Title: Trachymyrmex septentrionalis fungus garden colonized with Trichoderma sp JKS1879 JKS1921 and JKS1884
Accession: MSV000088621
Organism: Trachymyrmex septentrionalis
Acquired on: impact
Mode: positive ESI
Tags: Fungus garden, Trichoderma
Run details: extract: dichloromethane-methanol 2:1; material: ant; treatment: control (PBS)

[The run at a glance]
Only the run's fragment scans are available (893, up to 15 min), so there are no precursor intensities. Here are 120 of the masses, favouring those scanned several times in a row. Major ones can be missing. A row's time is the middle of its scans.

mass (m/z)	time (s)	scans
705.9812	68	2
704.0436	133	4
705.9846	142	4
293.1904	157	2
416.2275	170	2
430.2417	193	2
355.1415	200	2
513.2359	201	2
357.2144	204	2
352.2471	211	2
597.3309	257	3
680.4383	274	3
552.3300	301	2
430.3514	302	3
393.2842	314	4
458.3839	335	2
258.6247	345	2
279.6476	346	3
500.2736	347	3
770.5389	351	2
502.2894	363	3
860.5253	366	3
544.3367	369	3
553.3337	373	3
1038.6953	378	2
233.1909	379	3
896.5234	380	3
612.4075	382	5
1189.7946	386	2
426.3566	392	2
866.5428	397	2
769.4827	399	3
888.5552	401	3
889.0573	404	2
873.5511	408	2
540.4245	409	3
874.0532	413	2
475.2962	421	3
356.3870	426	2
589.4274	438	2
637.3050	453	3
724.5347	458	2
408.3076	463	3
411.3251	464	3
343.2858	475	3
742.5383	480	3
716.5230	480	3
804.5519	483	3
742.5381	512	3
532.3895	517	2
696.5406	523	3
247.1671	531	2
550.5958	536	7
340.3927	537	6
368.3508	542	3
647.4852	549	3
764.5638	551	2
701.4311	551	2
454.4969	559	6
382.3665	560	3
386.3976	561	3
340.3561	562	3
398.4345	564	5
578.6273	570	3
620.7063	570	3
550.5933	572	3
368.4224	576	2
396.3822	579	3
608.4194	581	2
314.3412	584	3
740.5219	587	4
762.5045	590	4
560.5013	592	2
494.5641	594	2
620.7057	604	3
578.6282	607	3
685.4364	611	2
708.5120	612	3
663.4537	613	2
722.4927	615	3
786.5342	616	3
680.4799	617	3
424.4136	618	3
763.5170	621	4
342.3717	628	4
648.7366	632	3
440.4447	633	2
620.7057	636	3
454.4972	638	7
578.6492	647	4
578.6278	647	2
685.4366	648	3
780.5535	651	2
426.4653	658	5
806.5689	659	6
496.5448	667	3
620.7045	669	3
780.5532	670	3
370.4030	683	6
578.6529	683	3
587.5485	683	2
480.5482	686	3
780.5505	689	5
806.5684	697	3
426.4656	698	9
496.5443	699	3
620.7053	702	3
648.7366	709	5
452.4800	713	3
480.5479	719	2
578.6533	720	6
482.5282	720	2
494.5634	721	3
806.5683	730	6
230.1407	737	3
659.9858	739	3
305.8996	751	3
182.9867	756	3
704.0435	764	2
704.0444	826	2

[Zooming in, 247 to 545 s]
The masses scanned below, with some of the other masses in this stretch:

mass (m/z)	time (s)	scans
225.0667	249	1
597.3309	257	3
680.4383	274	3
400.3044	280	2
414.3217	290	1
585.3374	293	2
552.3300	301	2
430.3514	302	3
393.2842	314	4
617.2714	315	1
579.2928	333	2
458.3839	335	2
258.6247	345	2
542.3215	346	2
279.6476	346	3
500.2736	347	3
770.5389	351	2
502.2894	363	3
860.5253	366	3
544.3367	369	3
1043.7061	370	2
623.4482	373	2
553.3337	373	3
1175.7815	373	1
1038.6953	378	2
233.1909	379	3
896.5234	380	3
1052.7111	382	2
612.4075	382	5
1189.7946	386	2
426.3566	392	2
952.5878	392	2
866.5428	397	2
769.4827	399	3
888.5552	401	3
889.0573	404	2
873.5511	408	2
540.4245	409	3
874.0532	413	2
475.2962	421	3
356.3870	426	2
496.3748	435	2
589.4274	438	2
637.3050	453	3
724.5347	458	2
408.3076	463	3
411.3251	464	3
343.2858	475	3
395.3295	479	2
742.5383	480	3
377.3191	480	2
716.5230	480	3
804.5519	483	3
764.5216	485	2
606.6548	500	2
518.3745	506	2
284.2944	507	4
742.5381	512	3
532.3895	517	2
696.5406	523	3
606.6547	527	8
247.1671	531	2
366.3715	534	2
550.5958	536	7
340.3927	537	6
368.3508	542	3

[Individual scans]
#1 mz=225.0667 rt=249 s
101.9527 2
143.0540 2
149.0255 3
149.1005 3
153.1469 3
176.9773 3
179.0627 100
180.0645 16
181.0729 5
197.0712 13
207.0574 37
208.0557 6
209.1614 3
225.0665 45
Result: Mass differences fit H2O to 207.0574, CH2O2 to 179.0627. Tentative formulas, best first: C11H14O3P+ 0.82; C12H14ClO2+ 0.15. Top candidate: [M+H]+ of C11H13O3P.

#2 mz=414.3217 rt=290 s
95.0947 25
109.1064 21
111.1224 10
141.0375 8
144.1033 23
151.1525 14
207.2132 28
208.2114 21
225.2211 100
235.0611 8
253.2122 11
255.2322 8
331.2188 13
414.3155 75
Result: Low-mass fragments fit 144.1033 C7H14NO2+.

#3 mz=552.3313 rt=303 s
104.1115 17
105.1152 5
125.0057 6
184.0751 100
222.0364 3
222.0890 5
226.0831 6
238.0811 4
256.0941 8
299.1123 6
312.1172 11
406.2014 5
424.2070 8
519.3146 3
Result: Tentatively the lipid LPC 18:2;O2 (C26H50NO9P, [M+H]+). This scan alone may not settle the call. (p = 0.65).
Peaks:
m/z 184.0751 C5H15NO4P+
m/z 406.2014 C18H33NO7P+ (loss of C8H18O2)

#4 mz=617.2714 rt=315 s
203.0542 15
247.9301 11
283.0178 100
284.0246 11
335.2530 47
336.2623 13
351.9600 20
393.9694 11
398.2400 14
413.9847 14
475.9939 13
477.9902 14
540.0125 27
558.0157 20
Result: Ion C27H47NaO12P+, likely [M+Na]+ of C27H47O12P; structure open. (p = 0.90). Class: Glycerophospholipids.
Peaks:
m/z 203.0542 C6H12NaO6+

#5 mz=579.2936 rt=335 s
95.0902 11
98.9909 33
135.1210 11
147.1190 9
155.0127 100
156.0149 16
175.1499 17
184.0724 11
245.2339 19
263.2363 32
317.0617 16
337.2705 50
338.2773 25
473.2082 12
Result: Best ion formula, uncertain: C27H48O11P+. This scan alone may not settle the call.

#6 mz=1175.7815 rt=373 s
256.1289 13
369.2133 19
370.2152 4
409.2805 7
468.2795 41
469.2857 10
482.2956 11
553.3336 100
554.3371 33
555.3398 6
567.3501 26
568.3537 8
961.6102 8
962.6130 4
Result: Best ion formula, uncertain: C58H103N12O13+. Much of the strong signal is not assigned to this ion.

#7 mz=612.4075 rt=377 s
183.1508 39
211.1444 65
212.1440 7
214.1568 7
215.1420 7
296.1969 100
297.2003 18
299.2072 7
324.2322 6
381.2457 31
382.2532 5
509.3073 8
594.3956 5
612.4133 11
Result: The ion is C29H54N7O7+. (p = 0.90).
Peaks:
m/z 183.1508 C10H19N2O+
m/z 211.1444 C11H19N2O2+
m/z 212.1440 C15H18N+
m/z 214.1568 C10H20N3O2+
m/z 612.4133 C29H54N7O7+ (precursor)

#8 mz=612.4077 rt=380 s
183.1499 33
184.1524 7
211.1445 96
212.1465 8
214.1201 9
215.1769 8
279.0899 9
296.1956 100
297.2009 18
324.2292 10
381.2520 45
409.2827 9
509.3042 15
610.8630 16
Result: The ion is C29H54N7O7+. (p = 0.90).
Peaks:
m/z 183.1499 C10H19N2O+
m/z 211.1445 C11H19N2O2+
m/z 214.1201 C9H16N3O3+
m/z 215.1769 C11H23N2O2+
m/z 279.0899 C15H11N4O2+
m/z 324.2292 C17H30N3O3+
m/z 381.2520 C19H33N4O4+
m/z 409.2827 C21H37N4O4+

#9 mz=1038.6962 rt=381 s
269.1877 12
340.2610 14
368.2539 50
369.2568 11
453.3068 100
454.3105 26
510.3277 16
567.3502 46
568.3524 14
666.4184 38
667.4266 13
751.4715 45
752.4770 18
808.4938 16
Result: Ion C50H92N11O12+, likely [M+H]+ of C50H91N11O12; structure open. (p = 0.97). Class: Polypeptides.
Candidates for C50H91N11O12 [M+H]+, with the chance of each:
CCCCCCCC(=O)NC(C)(C)C(=O)NCC(=O)NC(C(=O)NC(C)(C)C(=O)NCC(=O)NCC(=O)NC(C(=O)NC(C)(C)C(=O)NCC(=O)NC(C(=O)NC(CO)CC(C)C)C(C)CC)C(C)C)C(C)C (0.48)
none of these (0.52)
Peaks:
m/z 269.1877 C14H25N2O3+
m/z 340.2610 C18H34N3O3+
m/z 751.4715 C31H63N10O11+

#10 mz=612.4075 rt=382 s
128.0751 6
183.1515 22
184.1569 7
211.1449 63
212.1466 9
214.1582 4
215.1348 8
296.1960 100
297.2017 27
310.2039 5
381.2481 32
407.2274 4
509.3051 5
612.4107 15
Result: The ion is C29H54N7O7+. (p = 0.90).
Peaks:
m/z 211.1449 C11H19N2O2+
m/z 381.2481 C14H33N6O6+
m/z 612.4107 C29H54N7O7+ (precursor)

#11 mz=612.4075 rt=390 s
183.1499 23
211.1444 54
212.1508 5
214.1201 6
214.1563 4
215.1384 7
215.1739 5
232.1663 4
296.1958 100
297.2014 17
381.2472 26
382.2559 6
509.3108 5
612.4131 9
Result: The ion is C29H54N7O7+. (p = 0.90).
Peaks:
m/z 183.1499 C10H19N2O+
m/z 211.1444 C11H19N2O2+
m/z 212.1508 C9H18N5O+
m/z 214.1201 C9H16N3O3+
m/z 232.1663 C10H22N3O3+
m/z 381.2472 C14H33N6O6+
m/z 382.2559 C16H36N3O7+
m/z 509.3108 C24H41N6O6+ (loss of C5H13NO)
m/z 612.4131 C29H54N7O7+ (precursor)

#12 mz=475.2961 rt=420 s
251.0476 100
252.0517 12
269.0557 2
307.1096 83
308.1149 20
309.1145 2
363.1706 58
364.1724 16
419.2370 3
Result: Ion C28H44O4P+, likely [M+H]+ of C28H43O4P; structure open. (p = 0.90). Class: Organic phosphoric acids and derivatives.
Peaks:
m/z 251.0476 C12H12O4P+
m/z 307.1096 C16H20O4P+ (loss of C12H24)

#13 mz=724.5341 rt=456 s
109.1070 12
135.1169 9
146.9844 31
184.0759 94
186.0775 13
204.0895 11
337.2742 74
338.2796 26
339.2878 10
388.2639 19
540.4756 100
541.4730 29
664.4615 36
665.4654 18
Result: Mass differences fit C3H9N to 665.4654. Low-mass fragments fit 135.1169 C10H15+.

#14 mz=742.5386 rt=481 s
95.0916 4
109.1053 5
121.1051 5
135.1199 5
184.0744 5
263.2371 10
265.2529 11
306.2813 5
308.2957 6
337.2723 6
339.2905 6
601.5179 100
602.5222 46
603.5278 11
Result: Fragments are those of a phosphatidylethanolamine. Mass fits PE 36:3, C41H76NO8P, as [M+H]+.
Peaks:
m/z 265.2529 C18H33O+
m/z 306.2813 C20H36NO+
m/z 308.2957 C20H38NO+
m/z 339.2905 C21H39O3+

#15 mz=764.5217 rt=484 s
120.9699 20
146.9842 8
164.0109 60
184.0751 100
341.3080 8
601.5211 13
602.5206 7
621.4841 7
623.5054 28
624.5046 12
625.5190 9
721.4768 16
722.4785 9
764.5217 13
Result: Elutes with scan 14, and the two masses fit one molecule, C41H76NO8P, as [M+H]+ there and [M+Na]+ here. So this ion is probably C41H76NNaO8P+.
Peaks:
m/z 120.9699 C2H2O4P+
m/z 146.9842 C4H4O4P+
m/z 341.3080 C21H41O3+
m/z 722.4785 C38H70NNaO8P+ (loss of C3H6)
m/z 764.5217 C41H76NNaO8P+ (precursor)

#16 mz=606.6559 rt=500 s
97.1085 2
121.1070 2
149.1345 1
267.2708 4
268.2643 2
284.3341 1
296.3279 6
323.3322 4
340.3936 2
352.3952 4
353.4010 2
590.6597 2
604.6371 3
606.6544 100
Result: No annotation.

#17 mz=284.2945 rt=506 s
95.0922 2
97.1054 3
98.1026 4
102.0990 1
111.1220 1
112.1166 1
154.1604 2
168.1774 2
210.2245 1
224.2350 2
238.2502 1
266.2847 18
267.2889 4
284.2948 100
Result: Ion C18H38NO+, likely [M+H]+ of C18H37NO; structure open. This scan alone may not settle the call. (p = 0.81).
Peaks:
m/z 154.1604 C10H20N+ (loss of C8H18O)
m/z 266.2847 C18H36N+ (loss of H2O)
m/z 284.2948 C18H38NO+ (precursor)

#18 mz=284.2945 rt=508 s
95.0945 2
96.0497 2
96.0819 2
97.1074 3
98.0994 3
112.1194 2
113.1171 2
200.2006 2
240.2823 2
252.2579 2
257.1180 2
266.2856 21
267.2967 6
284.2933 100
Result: Mass differences fit H2O to 266.2856. Tentative formulas, best first: C18H38NO+ 0.66. Top candidate: [M+H]+ of C18H37NO. Assuming C18H38NO+: peaks explained: 266.2856 C18H36N+, 96.0819 C6H10N+.

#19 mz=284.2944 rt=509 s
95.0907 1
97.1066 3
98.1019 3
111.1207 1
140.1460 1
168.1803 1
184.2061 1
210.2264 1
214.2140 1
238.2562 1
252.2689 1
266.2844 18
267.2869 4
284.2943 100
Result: Tentative formulas, best first: C18H38NO+ 0.93. Top candidate: [M+H]+ of C18H37NO. Assuming C18H38NO+: fragments: 266.2844 C18H36N+, 252.2689 C17H34N+, 184.2061 C12H26N+.

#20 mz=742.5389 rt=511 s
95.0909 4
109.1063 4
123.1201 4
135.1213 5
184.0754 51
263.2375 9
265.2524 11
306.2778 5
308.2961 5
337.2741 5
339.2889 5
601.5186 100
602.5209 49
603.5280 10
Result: The ion is C41H77NO8P+. This scan alone may not settle the call.

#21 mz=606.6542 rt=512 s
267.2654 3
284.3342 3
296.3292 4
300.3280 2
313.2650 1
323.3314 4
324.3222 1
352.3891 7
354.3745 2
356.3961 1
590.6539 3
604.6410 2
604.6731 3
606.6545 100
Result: Best ion formula, uncertain: C41H84NO+. This scan alone may not settle the call.

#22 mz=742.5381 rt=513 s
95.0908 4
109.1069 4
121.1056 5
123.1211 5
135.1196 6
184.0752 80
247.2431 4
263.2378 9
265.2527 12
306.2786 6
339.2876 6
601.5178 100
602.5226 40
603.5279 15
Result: The ion is C41H77NO8P+. (p = 0.97). Class: Glycerophospholipids. This scan alone may not settle the call.
Peaks:
m/z 184.0752 C5H15NO4P+
m/z 247.2431 C18H31+
m/z 263.2378 C18H31O+

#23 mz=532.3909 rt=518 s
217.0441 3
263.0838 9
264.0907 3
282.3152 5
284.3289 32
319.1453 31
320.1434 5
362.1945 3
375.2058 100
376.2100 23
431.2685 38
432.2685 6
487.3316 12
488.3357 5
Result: Best ion formula, uncertain: C32H55NO3P+. This scan alone may not settle the call.

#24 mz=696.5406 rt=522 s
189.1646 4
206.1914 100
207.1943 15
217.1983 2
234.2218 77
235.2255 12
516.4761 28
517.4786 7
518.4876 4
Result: Tentatively the lipid HexCer 34:3;O2 (C40H73NO8, [M+H]+). (p = 0.60).
Peaks:
m/z 189.1646 C14H21+
m/z 206.1914 C14H24N+
m/z 234.2218 C16H28N+

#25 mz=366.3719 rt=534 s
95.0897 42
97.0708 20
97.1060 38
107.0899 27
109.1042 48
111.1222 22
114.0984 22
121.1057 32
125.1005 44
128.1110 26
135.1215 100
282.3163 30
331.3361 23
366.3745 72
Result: Best ion formula, uncertain: C24H48NO+. Much of the strong signal is not assigned to this ion.

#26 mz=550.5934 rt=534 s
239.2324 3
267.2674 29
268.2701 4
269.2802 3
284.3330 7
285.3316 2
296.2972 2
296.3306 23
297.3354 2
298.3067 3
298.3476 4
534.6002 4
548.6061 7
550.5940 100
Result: Best ion formula, uncertain: C37H76NO+. This scan alone may not settle the call.

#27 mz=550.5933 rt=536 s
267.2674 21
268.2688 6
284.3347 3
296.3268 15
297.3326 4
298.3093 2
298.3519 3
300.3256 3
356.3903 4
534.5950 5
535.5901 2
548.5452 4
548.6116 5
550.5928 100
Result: Best ion formula, uncertain: C37H76NO+. This scan alone may not settle the call.

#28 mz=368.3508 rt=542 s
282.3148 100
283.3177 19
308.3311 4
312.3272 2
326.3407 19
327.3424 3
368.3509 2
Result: The ion is C23H46NO2+. This scan alone may not settle the call.

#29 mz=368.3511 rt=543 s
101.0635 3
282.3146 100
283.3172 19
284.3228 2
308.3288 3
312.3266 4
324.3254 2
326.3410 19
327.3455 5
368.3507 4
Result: The ion is C23H46NO2+. This scan alone may not settle the call.

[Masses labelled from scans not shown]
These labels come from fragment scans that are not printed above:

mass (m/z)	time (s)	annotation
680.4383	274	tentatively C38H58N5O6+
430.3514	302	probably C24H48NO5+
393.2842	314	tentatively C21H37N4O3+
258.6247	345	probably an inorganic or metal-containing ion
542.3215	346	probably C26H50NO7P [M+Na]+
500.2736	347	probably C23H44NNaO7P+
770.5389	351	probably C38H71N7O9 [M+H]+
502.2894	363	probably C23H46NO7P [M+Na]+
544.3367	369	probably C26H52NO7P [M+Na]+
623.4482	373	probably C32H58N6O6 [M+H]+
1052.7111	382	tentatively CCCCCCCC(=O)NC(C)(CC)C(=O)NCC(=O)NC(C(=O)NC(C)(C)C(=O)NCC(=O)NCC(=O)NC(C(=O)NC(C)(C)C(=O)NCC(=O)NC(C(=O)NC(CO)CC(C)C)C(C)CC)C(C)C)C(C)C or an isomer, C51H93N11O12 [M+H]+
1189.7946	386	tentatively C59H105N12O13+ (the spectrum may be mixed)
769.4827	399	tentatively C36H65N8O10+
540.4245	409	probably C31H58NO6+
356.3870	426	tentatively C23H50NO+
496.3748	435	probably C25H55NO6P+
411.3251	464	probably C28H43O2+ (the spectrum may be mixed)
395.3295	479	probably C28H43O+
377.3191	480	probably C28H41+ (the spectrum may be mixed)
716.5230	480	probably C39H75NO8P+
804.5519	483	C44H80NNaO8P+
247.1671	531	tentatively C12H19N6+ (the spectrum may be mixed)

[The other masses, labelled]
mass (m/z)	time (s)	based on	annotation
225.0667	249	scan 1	unlabelled
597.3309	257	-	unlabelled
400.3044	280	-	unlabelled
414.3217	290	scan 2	unlabelled
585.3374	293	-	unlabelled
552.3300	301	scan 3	tentatively LPC 18:2;O2, C26H50NO9P [M+H]+
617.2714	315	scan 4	probably C27H47O12P [M+Na]+
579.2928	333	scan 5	tentatively C27H48O11P+
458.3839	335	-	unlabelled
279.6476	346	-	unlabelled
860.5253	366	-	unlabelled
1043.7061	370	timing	probably [2M+H]+ of the molecule that gives 544.3367 (C26H52NO7P)
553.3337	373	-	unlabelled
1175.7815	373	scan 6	tentatively C58H103N12O13+ (the spectrum may be mixed)
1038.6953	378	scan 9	probably C50H91N11O12 [M+H]+
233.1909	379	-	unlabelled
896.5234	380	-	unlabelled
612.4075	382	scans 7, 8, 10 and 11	C29H54N7O7+
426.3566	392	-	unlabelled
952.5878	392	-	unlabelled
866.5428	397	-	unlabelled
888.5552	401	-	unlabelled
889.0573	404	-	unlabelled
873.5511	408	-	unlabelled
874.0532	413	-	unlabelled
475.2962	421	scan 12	probably C28H43O4P [M+H]+
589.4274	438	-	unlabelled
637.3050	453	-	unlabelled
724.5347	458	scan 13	unlabelled
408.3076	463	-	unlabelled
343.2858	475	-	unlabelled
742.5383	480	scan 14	PE 36:3, C41H76NO8P [M+H]+
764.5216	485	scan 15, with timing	probably [M+Na]+ of the molecule that gives 742.5383 (PE 36:3)
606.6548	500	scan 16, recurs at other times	unlabelled (perhaps background, or a peak's tail)
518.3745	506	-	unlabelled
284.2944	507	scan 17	probably C18H37NO [M+H]+
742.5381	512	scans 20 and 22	probably C41H77NO8P+
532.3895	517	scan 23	tentatively C32H55NO3P+
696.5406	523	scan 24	tentatively HexCer 34:3;O2, C40H73NO8 [M+H]+
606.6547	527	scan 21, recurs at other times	tentatively C41H84NO+ (perhaps background, or a peak's tail)
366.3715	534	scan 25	tentatively C24H48NO+ (the spectrum may be mixed)
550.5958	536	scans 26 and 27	tentatively C37H76NO+
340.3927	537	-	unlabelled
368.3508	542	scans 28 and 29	probably C23H46NO2+

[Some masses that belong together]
- At 369 s, 2 masses probably come from one molecule, C26H52NO7P: 544.3367 [M+Na]+ and 1043.7061 [2M+H]+.
- At 480 s, 2 masses probably come from one molecule, PE 36:3 (C41H76NO8P): 742.5383 [M+H]+ and 764.5216 [M+Na]+.